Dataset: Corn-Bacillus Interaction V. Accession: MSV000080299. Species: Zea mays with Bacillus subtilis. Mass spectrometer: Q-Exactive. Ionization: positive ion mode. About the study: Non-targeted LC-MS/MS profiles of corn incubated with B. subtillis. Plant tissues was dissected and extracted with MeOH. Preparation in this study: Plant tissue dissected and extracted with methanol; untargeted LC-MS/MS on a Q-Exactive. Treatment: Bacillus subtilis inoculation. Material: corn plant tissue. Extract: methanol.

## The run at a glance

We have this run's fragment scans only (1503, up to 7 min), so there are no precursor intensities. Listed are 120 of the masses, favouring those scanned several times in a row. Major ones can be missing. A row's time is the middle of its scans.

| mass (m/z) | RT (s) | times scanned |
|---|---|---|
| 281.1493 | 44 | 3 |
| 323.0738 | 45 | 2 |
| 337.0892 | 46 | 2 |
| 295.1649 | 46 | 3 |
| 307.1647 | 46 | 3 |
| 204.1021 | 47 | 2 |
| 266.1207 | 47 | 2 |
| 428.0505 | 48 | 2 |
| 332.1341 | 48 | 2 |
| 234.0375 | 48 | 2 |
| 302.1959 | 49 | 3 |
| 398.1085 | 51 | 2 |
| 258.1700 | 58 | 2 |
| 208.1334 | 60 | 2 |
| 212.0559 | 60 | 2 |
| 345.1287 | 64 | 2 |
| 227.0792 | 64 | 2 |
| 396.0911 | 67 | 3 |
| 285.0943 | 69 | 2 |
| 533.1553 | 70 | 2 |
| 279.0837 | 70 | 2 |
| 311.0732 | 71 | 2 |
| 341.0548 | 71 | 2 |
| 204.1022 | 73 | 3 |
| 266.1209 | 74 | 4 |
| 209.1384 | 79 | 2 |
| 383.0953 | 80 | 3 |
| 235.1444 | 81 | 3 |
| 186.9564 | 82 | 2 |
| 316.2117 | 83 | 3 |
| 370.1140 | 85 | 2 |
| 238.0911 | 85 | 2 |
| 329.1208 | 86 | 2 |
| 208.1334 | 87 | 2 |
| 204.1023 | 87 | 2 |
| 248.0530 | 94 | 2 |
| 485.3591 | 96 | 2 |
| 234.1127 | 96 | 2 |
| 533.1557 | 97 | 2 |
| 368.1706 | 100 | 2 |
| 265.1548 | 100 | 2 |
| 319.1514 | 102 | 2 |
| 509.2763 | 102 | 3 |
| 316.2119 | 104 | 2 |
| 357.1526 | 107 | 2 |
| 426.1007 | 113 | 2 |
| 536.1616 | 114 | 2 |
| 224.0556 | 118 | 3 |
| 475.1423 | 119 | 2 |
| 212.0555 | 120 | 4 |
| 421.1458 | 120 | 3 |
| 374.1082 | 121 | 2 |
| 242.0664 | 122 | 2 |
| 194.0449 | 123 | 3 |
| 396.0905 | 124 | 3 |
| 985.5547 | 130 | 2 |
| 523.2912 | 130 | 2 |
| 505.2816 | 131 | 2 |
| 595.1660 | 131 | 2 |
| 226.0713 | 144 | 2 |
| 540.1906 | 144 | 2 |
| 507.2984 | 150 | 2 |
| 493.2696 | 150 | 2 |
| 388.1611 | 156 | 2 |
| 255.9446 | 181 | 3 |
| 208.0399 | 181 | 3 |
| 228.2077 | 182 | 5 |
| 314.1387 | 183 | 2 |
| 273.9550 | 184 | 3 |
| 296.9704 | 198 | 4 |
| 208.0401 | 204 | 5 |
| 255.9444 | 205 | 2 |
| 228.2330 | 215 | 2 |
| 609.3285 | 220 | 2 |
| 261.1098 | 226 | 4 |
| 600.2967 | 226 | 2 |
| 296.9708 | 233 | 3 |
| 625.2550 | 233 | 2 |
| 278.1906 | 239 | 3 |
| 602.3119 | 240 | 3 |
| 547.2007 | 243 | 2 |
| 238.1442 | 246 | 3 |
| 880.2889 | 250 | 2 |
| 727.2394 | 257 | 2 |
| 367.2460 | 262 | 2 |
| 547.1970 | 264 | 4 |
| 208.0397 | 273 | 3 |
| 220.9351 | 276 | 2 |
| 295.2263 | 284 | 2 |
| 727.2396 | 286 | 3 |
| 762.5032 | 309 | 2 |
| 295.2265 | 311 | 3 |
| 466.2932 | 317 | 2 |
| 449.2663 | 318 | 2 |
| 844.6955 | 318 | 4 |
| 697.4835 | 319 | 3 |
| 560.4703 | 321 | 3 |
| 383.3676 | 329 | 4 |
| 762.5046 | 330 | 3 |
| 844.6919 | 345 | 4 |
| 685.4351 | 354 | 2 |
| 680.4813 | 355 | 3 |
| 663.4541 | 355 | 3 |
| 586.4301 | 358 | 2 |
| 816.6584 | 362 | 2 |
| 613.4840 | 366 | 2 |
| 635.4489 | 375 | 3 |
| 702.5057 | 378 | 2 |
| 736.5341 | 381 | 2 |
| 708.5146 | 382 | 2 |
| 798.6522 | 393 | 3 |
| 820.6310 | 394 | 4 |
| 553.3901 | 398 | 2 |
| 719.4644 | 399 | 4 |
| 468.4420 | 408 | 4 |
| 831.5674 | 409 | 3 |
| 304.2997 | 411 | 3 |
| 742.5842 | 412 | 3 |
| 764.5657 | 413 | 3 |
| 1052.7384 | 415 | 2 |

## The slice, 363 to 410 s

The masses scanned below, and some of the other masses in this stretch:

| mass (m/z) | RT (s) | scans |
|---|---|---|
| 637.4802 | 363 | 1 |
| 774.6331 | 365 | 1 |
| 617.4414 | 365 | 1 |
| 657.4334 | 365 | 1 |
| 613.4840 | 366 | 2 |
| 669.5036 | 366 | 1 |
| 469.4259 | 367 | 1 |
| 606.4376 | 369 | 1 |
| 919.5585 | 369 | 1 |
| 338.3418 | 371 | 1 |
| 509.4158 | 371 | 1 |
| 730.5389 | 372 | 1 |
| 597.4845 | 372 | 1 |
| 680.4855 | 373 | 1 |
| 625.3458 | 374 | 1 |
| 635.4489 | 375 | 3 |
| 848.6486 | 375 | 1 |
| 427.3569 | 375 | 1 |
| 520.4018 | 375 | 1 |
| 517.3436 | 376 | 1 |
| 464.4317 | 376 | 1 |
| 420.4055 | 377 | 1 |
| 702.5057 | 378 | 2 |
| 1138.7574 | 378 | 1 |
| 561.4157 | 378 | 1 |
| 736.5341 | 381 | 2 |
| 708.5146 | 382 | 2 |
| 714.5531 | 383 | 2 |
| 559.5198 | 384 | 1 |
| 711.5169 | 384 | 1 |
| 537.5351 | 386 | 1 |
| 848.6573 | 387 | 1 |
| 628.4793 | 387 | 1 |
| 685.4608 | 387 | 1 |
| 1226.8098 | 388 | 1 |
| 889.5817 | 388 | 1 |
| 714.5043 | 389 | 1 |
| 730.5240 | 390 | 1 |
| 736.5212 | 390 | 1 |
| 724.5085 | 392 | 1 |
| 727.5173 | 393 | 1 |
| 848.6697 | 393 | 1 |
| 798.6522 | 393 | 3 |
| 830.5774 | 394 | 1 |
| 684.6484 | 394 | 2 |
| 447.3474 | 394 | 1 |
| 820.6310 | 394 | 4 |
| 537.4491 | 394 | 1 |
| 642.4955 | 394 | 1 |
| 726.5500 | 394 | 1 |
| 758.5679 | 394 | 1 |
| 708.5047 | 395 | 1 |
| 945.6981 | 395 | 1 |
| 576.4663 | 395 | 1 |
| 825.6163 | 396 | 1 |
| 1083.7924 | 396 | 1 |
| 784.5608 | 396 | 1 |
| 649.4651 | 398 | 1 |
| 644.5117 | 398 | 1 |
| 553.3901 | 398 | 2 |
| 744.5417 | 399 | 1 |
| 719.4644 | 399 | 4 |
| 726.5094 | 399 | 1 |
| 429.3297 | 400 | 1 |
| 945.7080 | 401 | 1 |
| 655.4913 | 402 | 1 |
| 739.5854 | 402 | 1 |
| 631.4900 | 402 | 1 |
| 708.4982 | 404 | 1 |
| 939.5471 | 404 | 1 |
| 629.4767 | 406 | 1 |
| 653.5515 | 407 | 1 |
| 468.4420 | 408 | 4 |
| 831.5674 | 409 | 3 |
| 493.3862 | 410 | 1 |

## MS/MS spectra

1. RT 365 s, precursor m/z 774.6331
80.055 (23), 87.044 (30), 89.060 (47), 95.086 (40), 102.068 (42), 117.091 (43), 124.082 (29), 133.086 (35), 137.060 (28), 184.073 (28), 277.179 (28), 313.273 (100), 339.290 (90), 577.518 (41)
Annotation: Low-mass fragments fit 133.086 C6H13O3+, 95.086 C7H11+, 89.060 C4H9O2+, 87.044 C4H7O2+. Commonly read as 133.086 (polyethylene glycol unit), 89.060 (polyethylene glycol unit), though other structures fit.

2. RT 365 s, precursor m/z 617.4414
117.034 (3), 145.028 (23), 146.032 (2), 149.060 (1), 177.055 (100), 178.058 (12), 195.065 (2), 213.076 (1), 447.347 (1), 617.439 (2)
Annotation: [M+H]+ of C37H60O7; a weak lead is COc1cc(C=CC(=O)OCC2COC(=O)CCCCCCCCCCCCCCCCCCCCCCCO2)ccc1O or something close to it.
Ranked candidates:
- COc1cc(C=CC(=O)OCC2COC(=O)CCCCCCCCCCCCCCCCCCCCCCCO2)ccc1O as [M+H]+ (0.32)
- COc1cc(C=CC(=O)OCCCCCCCCCCCCCCCCCCCCCCCC(=O)OCC(O)CO)ccc1O as [M+H-H2O]+ (0.09)
- something else (0.59)
Peak formulas, by exact mass:
- 145.028: C9H5O2+
- 177.055: C10H9O3+
- 617.439: precursor

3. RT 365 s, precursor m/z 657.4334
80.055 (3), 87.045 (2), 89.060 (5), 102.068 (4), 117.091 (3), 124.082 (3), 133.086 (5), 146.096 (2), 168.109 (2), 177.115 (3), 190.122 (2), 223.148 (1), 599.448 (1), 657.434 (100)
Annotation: Low-mass fragments fit 146.096 C10H12N+, 133.086 C6H13O3+, 89.060 C4H9O2+, 87.045 C4H7O2+. Commonly read as 133.086 (polyethylene glycol unit), 89.060 (polyethylene glycol unit), though other structures fit.

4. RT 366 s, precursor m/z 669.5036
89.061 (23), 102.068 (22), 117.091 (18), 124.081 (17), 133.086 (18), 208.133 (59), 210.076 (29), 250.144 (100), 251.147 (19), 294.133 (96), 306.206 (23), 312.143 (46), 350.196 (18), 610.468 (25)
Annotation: Low-mass fragments fit 133.086 C6H13O3+, 117.091 C6H13O2+. Commonly read as 133.086 (polyethylene glycol unit), though other structures fit. Candidate ion formulas, none certain: C37H69N2O8+ 0.08.

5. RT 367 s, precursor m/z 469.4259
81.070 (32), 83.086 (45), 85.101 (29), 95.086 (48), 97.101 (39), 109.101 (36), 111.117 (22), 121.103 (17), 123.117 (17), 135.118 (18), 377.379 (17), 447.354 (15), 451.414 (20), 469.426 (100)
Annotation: A weak lead: MG 26:1, C29H56O4, [M+H]+.
Peak formulas, by exact mass:
- 81.070: C6H9+
- 83.086: C6H11+
- 85.101: C6H13+
- 95.086: C7H11+
- 97.101: C7H13+
- 109.101: C8H13+
- 111.117: C8H15+
- 123.117: C9H15+
- 377.379: C26H49O+ (loss of C3H8O3)
- 451.414: C29H55O3+ (loss of H2O)
- 469.426: precursor

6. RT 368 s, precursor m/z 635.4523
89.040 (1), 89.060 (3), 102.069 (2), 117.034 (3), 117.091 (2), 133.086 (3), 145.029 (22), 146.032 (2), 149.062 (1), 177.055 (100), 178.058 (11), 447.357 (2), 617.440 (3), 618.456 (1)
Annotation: [M+H]+ of C37H62O8; a weak lead is COc1cc(C=CC(=O)OCCCCCCCCCCCCCCCCCCCCCCCC(=O)OCC(O)CO)ccc1O or something close to it. Class: Cinnamic acids and derivatives.
Ranked candidates for C37H62O8 [M+H]+:
- COc1cc(C=CC(=O)OCCCCCCCCCCCCCCCCCCCCCCCC(=O)OCC(O)CO)ccc1O (0.24)
- COc1cc(C=CC(=O)OCC(O)COC(=O)CCCCCCCCCCCCCCCCCCCCCCCO)ccc1O (in silico) (0.03)
- something else (0.73)
Peak formulas, by exact mass:
- 145.029: C9H5O2+
- 177.055: C10H9O3+

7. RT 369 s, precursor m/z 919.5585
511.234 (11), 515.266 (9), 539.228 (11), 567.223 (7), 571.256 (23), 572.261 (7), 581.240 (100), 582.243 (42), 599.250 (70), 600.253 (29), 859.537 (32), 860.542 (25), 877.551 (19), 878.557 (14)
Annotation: Best ion formula, uncertain: C55H75N4O8+. A better scan would help confirm this.
Peak formulas, by exact mass:
- 539.228: C31H31N4O5+
- 567.223: C32H31N4O6+
- 571.256: C32H35N4O6+
- 581.240: C33H33N4O6+
- 599.250: C33H35N4O7+
- 859.537: C53H71N4O6+ (loss of C2H4O2)
- 877.551: C53H73N4O7+ (loss of C2H2O)
- 878.557: C53H74N4O7+•

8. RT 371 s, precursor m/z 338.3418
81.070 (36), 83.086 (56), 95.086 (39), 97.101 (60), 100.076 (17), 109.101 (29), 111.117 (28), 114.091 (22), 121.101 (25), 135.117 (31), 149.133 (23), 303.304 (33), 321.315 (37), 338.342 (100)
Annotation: Likely formula C22H43NO ([M+H]+, ion C22H44NO+). Class: Fatty Acyls.
Peak formulas, by exact mass:
- 81.070: C6H9+
- 83.086: C6H11+
- 95.086: C7H11+
- 97.101: C7H13+
- 100.076: C5H10NO+
- 109.101: C8H13+
- 111.117: C8H15+
- 114.091: C6H12NO+
- 121.101: C9H13+
- 135.117: C10H15+
- 149.133: C11H17+
- 303.304: C22H39+ (loss of H2O + NH3)
- 321.315: C22H41O+ (loss of NH3)
- 338.342: precursor

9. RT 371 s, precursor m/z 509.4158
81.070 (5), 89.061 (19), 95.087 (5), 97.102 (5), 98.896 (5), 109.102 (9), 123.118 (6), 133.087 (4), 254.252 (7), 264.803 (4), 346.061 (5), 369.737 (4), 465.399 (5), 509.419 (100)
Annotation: Low-mass fragments fit 123.118 C9H15+, 97.102 C7H13+, 81.070 C6H9+.

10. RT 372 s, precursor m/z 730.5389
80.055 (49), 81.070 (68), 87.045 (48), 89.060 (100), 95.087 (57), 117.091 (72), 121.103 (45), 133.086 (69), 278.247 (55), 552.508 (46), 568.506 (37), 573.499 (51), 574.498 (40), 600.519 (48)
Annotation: Best ion formula, uncertain: C40H77NO8P+. Class: Glycerophospholipids.
Peak formulas, by exact mass:
- 81.070: C6H9+
- 87.045: C4H7O2+
- 95.087: C7H11+
- 117.091: C6H13O2+
- 278.247: C18H32NO+
- 573.499: C34H70O4P+
- 574.498: C33H69NO4P+

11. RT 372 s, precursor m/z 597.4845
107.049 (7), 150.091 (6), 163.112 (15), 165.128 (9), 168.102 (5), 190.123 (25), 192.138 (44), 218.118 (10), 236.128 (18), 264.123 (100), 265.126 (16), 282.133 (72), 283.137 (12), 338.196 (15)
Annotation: Best ion formula, uncertain: C39H65O4+. A better scan would help confirm this. Some main peaks are unassigned, so the spectrum may be mixed.

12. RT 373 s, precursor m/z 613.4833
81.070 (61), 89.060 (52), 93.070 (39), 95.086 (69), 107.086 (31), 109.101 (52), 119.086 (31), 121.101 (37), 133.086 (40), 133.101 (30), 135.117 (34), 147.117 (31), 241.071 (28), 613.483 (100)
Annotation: Best ion formula, uncertain: C39H65O5+.
Peak formulas, by exact mass:
- 81.070: C6H9+
- 93.070: C7H9+
- 95.086: C7H11+
- 107.086: C8H11+
- 109.101: C8H13+
- 119.086: C9H11+
- 121.101: C9H13+
- 133.101: C10H13+
- 135.117: C10H15+
- 147.117: C11H15+
- 613.483: precursor

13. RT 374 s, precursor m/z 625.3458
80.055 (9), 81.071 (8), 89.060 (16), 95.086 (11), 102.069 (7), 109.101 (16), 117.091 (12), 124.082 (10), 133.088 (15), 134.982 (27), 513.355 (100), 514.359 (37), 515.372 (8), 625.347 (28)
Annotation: Low-mass fragments fit 109.101 C8H13+, 95.086 C7H11+, 89.060 C4H9O2+. Commonly read as 89.060 (polyethylene glycol unit), though other structures fit.

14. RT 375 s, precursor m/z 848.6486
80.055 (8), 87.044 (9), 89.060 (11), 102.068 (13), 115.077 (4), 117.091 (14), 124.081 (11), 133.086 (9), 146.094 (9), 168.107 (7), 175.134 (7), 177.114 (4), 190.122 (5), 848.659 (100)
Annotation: Low-mass fragments fit 133.086 C6H13O3+, 117.091 C6H13O2+, 89.060 C4H9O2+, 87.044 C4H7O2+. Commonly read as 133.086 (polyethylene glycol unit), 89.060 (polyethylene glycol unit), though other structures fit.

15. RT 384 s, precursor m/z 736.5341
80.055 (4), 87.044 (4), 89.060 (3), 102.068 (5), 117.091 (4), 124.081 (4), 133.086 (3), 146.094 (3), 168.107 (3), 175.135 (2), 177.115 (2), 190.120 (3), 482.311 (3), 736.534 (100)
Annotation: A weak lead: HexCer 34:2;O3, C40H75NO9, [M+Na]+.
Peak formulas, by exact mass:
- 87.044: C4H7O2+
- 117.091: C6H13O2+
- 146.094: C8H13NNa+
- 175.135: C12H17N+•
- 190.120: C10H17NNaO+
- 736.534: precursor

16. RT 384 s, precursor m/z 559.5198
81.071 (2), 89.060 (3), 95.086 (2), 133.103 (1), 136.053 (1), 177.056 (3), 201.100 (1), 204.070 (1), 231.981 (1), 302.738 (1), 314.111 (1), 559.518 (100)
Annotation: Best ion formula, uncertain: C34H68N2NaO2+. Another ion of the same compound would help confirm this.

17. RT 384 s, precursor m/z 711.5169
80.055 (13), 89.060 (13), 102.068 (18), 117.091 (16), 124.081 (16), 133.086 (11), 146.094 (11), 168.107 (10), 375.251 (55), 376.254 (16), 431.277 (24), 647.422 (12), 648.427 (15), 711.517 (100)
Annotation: Low-mass fragments fit 133.086 C6H13O3+, 117.091 C6H13O2+, 89.060 C4H9O2+. Commonly read as 133.086 (polyethylene glycol unit), 89.060 (polyethylene glycol unit), though other structures fit.

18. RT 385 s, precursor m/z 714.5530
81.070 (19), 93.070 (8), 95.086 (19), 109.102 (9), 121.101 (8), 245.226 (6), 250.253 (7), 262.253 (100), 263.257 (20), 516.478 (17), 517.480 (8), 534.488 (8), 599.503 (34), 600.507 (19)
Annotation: Elutes with scan 15, and together they fit one molecule, C40H75NO9, as [M+Na]+ there and [M+H]+ here. A weak lead: HexCer 34:2;O3, C40H75NO9, [M+H]+.
Peak formulas, by exact mass:
- 81.070: C6H9+
- 93.070: C7H9+
- 95.086: C7H11+
- 121.101: C9H13+
- 245.226: C18H29+
- 250.253: C17H32N+
- 262.253: C18H32N+
- 516.478: C34H62NO2+
- 534.488: C34H64NO3+
- 599.503: C39H67O4+

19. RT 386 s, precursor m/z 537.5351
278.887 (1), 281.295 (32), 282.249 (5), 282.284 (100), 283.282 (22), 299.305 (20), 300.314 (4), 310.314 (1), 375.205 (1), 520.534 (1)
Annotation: Best ion formula, uncertain: C34H69N2O2+. The call may need more than this one scan. Some main peaks are unassigned, so the spectrum may be mixed.

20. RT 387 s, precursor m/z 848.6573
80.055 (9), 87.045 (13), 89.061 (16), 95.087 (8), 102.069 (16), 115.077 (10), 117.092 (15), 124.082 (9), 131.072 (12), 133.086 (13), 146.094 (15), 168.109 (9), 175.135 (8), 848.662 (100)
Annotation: Ion formula C48H91NNaO9+; adduct and structure open. Another ion of the same compound would help confirm this.

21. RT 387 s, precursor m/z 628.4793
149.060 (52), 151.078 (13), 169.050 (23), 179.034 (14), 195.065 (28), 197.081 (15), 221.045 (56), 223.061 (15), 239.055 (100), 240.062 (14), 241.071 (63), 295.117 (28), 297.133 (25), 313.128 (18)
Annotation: Best ion formula, uncertain: C35H66NO8+.
Peak formulas, by exact mass:
- 149.060: C9H9O2+
- 169.050: C8H9O4+
- 179.034: C9H7O4+
- 195.065: C10H11O4+
- 197.081: C10H13O4+
- 221.045: C11H9O5+
- 223.061: C11H11O5+
- 239.055: C11H11O6+
- 240.062: C11H12O6+•
- 241.071: C11H13O6+
- 295.117: C15H19O6+
- 297.133: C15H21O6+
- 313.128: C15H21O7+

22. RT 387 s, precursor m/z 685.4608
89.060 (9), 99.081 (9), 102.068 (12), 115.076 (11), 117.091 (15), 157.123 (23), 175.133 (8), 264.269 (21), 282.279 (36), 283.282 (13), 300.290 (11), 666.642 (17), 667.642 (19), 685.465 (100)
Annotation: Low-mass fragments fit 157.123 C9H17O2+, 117.091 C6H13O2+, 115.076 C6H11O2+, 99.081 C6H11O+, 89.060 C4H9O2+. Commonly read as 89.060 (polyethylene glycol unit), though other structures fit.

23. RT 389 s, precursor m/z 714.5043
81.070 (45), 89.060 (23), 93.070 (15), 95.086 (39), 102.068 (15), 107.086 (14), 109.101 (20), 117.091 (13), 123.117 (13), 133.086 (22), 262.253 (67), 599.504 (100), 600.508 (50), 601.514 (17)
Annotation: Best ion formula, uncertain: C39H73NO8P+.
Peak formulas, by exact mass:
- 81.070: C6H9+
- 93.070: C7H9+
- 95.086: C7H11+
- 107.086: C8H11+
- 109.101: C8H13+
- 117.091: C6H13O2+
- 123.117: C9H15+
- 262.253: C18H32N+

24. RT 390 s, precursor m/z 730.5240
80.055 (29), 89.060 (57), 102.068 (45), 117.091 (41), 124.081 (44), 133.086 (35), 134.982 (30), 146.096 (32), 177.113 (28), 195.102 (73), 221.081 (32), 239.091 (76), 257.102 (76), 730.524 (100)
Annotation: Low-mass fragments fit 146.096 C10H12N+, 133.086 C6H13O3+, 117.091 C6H13O2+, 89.060 C4H9O2+. Commonly read as 133.086 (polyethylene glycol unit), 89.060 (polyethylene glycol unit), though other structures fit.

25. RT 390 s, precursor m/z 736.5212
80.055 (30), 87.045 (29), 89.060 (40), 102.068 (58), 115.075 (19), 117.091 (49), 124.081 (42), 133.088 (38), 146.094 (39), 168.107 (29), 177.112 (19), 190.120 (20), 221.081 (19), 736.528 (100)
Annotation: Low-mass fragments fit 117.091 C6H13O2+, 89.060 C4H9O2+. Commonly read as 89.060 (polyethylene glycol unit), though other structures fit.

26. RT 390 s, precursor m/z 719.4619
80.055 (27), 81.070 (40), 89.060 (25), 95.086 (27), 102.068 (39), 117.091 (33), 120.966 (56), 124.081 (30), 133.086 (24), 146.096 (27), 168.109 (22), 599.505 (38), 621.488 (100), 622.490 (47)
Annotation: Likely the lipid PA 36:4 (C39H69O8P, [M+Na]+). Another ion of the same compound would help confirm this.
Peak formulas, by exact mass:
- 81.070: C6H9+
- 95.086: C7H11+
- 117.091: C6H13O2+
- 621.488: C39H66NaO4+ (loss of H3PO4)

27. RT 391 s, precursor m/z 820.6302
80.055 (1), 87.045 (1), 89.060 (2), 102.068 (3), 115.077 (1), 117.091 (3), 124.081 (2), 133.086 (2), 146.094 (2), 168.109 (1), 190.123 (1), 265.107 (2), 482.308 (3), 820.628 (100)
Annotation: Likely the lipid HexCer 40:2;O3 (C46H87NO9, [M+Na]+). Another ion of the same compound would help confirm this.
Peak formulas, by exact mass:
- 87.045: C4H7O2+
- 117.091: C6H13O2+
- 146.094: C8H13NNa+
- 190.123: C12H16NO+
- 265.107: C14H17O5+
- 482.308: C24H45NNaO7+
- 820.628: precursor

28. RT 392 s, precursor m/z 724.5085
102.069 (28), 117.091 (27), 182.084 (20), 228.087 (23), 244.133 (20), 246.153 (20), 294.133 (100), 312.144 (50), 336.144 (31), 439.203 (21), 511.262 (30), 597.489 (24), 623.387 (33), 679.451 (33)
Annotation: Mass differences fit C2H7N to 679.451. Low-mass fragments fit 117.091 C6H13O2+.

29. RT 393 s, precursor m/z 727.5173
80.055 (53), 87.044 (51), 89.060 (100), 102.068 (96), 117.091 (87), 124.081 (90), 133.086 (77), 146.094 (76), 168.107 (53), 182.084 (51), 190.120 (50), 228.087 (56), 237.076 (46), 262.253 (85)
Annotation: Low-mass fragments fit 133.086 C6H13O3+, 117.091 C6H13O2+, 89.060 C4H9O2+, 87.044 C4H7O2+. Commonly read as 133.086 (polyethylene glycol unit), 89.060 (polyethylene glycol unit), though other structures fit.

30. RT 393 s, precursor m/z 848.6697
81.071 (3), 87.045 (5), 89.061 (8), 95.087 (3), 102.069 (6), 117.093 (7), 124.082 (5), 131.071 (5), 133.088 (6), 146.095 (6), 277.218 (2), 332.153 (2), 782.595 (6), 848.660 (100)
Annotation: Low-mass fragments fit 87.045 C4H7O2+, 81.071 C6H9+.

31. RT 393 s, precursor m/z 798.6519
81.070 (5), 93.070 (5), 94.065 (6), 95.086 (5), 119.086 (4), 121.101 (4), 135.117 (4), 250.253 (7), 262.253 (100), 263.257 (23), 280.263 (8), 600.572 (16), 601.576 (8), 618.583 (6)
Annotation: Comes out with scan 27, and the two masses fit one molecule, C46H87NO9, as [M+Na]+ there and [M+H]+ here. A weak lead: HexCer 40:2;O3, C46H87NO9, [M+H]+.
Peak formulas, by exact mass:
- 81.070: C6H9+
- 93.070: C7H9+
- 94.065: C6H8N+
- 95.086: C7H11+
- 119.086: C9H11+
- 135.117: C10H15+
- 250.253: C17H32N+
- 262.253: C18H32N+
- 280.263: C18H34NO+
- 600.572: C40H74NO2+
- 618.583: C40H76NO3+

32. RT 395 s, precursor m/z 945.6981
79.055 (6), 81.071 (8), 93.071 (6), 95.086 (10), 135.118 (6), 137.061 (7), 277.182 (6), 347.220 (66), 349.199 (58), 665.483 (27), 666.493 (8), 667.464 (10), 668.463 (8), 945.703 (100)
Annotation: Low-mass fragments fit 95.086 C7H11+, 93.071 C7H9+, 81.071 C6H9+.

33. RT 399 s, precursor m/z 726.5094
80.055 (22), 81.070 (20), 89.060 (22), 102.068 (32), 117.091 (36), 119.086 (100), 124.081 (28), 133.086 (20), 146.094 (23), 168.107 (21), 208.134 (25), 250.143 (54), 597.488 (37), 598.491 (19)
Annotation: Best ion formula, uncertain: C38H74NNaO8P+. Another ion of the same compound would help confirm this.
Peak formulas, by exact mass:
- 81.070: C6H9+
- 117.091: C6H13O2+
- 119.086: C9H11+
- 146.094: C8H13NNa+
- 208.134: C12H18NO2+
- 250.143: C14H20NO3+
- 598.491: C33H70NNaO4P+

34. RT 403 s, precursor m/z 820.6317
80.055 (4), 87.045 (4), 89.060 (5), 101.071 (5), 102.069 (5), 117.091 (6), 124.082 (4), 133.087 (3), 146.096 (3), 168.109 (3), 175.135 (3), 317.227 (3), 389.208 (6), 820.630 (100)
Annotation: Likely the lipid HexCer 40:2;O3 (C46H87NO9, [M+Na]+). Another ion of the same compound would help confirm this.
Peak formulas, by exact mass:
- 87.045: C4H7O2+
- 117.091: C6H13O2+
- 146.096: C10H12N+
- 175.135: C12H17N+•
- 317.227: C24H29+
- 820.630: precursor

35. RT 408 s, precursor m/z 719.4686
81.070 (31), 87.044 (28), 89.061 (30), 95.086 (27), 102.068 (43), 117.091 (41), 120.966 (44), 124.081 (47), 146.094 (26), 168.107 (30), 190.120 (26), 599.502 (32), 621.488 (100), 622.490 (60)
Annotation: Low-mass fragments fit 117.091 C6H13O2+, 95.086 C7H11+, 89.061 C4H9O2+, 87.044 C4H7O2+, 81.070 C6H9+. Commonly read as 89.061 (polyethylene glycol unit), though other structures fit.

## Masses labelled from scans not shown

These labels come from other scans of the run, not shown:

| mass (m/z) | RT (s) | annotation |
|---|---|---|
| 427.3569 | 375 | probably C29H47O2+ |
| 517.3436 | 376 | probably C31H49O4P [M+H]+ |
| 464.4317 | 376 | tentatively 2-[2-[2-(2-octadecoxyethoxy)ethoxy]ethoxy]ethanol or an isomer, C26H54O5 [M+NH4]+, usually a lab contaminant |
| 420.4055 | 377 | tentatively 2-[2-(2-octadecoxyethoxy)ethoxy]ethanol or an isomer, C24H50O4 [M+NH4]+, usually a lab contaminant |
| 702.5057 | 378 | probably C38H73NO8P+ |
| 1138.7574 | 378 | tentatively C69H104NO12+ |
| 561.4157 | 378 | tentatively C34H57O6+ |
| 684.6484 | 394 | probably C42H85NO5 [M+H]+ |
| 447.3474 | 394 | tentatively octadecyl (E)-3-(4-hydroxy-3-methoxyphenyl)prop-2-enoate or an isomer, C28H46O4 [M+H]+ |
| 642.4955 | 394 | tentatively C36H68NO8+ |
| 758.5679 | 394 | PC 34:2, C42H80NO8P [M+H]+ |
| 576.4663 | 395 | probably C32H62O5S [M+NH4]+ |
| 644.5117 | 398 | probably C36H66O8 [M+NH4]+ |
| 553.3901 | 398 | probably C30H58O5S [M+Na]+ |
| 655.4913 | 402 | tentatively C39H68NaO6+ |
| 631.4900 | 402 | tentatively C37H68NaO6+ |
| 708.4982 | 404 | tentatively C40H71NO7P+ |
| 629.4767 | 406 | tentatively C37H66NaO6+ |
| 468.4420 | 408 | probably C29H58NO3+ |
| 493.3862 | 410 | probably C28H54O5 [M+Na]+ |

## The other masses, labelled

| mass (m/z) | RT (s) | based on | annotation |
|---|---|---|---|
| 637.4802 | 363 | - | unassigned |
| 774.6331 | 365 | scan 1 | unassigned |
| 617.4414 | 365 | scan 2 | tentatively COc1cc(C=CC(=O)OCC2COC(=O)CCCCCCCCCCCCCCCCCCCCCCCO2)ccc1O or an isomer, C37H60O7 [M+H]+ |
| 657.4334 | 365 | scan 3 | unassigned |
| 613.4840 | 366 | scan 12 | tentatively C39H65O5+ |
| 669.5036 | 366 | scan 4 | unassigned |
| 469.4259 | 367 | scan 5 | tentatively MG 26:1, C29H56O4 [M+H]+ |
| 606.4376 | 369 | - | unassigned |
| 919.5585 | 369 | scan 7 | tentatively C55H75N4O8+ |
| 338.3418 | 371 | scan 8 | probably C22H43NO [M+H]+ |
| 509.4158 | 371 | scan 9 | unassigned |
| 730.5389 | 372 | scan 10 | tentatively C40H77NO8P+ |
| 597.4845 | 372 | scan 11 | tentatively C39H65O4+ (the spectrum may be mixed) |
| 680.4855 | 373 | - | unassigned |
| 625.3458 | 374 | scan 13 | unassigned |
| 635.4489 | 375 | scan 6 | tentatively COc1cc(C=CC(=O)OCCCCCCCCCCCCCCCCCCCCCCCC(=O)OCC(O)CO)ccc1O or an isomer, C37H62O8 [M+H]+ |
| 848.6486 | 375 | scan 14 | unassigned |
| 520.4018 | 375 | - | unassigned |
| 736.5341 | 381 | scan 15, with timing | probably [M+Na]+ of the molecule that gives 714.5531 (tentatively HexCer 34:2;O3) |
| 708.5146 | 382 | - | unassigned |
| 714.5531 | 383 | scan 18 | tentatively HexCer 34:2;O3, C40H75NO9 [M+H]+ |
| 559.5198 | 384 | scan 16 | tentatively C34H68N2NaO2+ |
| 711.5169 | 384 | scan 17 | unassigned |
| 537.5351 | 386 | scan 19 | tentatively C34H69N2O2+ (the spectrum may be mixed) |
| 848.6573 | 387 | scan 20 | probably C48H91NNaO9+ |
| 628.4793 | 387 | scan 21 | tentatively C35H66NO8+ |
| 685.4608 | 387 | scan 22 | unassigned |
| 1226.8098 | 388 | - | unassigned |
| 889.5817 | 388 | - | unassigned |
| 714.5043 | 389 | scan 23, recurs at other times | tentatively C39H73NO8P+ (perhaps background, or a peak's tail) |
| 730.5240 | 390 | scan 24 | unassigned |
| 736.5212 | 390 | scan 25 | unassigned |
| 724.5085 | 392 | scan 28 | unassigned |
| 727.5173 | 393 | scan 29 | unassigned |
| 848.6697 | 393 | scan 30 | unassigned |
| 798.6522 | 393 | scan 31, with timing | probably [M+H]+ of the molecule that gives 820.6310 (likely HexCer 40:2;O3) |
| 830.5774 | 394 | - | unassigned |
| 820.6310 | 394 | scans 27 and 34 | likely HexCer 40:2;O3, C46H87NO9 [M+Na]+ |
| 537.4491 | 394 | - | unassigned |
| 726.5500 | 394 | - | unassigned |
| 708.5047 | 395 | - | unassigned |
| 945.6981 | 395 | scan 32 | unassigned |
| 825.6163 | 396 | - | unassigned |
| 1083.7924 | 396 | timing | probably [2M+Na]+ of the molecule that gives 553.3901 (C30H58O5S) |
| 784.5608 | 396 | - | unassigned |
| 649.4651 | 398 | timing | probably [M+Na]+ of the molecule that gives 644.5117 (C36H66O8) |
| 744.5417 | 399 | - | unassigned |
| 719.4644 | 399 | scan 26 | likely PA 36:4, C39H69O8P [M+Na]+ |
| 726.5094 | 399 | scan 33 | tentatively C38H74NNaO8P+ |
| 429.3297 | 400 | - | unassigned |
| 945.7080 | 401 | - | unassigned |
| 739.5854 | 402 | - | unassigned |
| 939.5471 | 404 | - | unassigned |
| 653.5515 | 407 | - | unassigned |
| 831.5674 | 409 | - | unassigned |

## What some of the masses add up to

- At 383 s, 2 masses probably come from one molecule, tentatively HexCer 34:2;O3 (C40H75NO9): 714.5531 [M+H]+ and 736.5341 [M+Na]+.
- At 394 s, 2 masses probably come from one molecule, likely HexCer 40:2;O3 (C46H87NO9): 820.6310 [M+Na]+ and 798.6522 [M+H]+.
- At 398 s, 2 masses probably come from one molecule, C36H66O8: 644.5117 [M+NH4]+ and 649.4651 [M+Na]+.
- At 398 s, 2 masses probably come from one molecule, C30H58O5S: 553.3901 [M+Na]+ and 1083.7924 [2M+Na]+.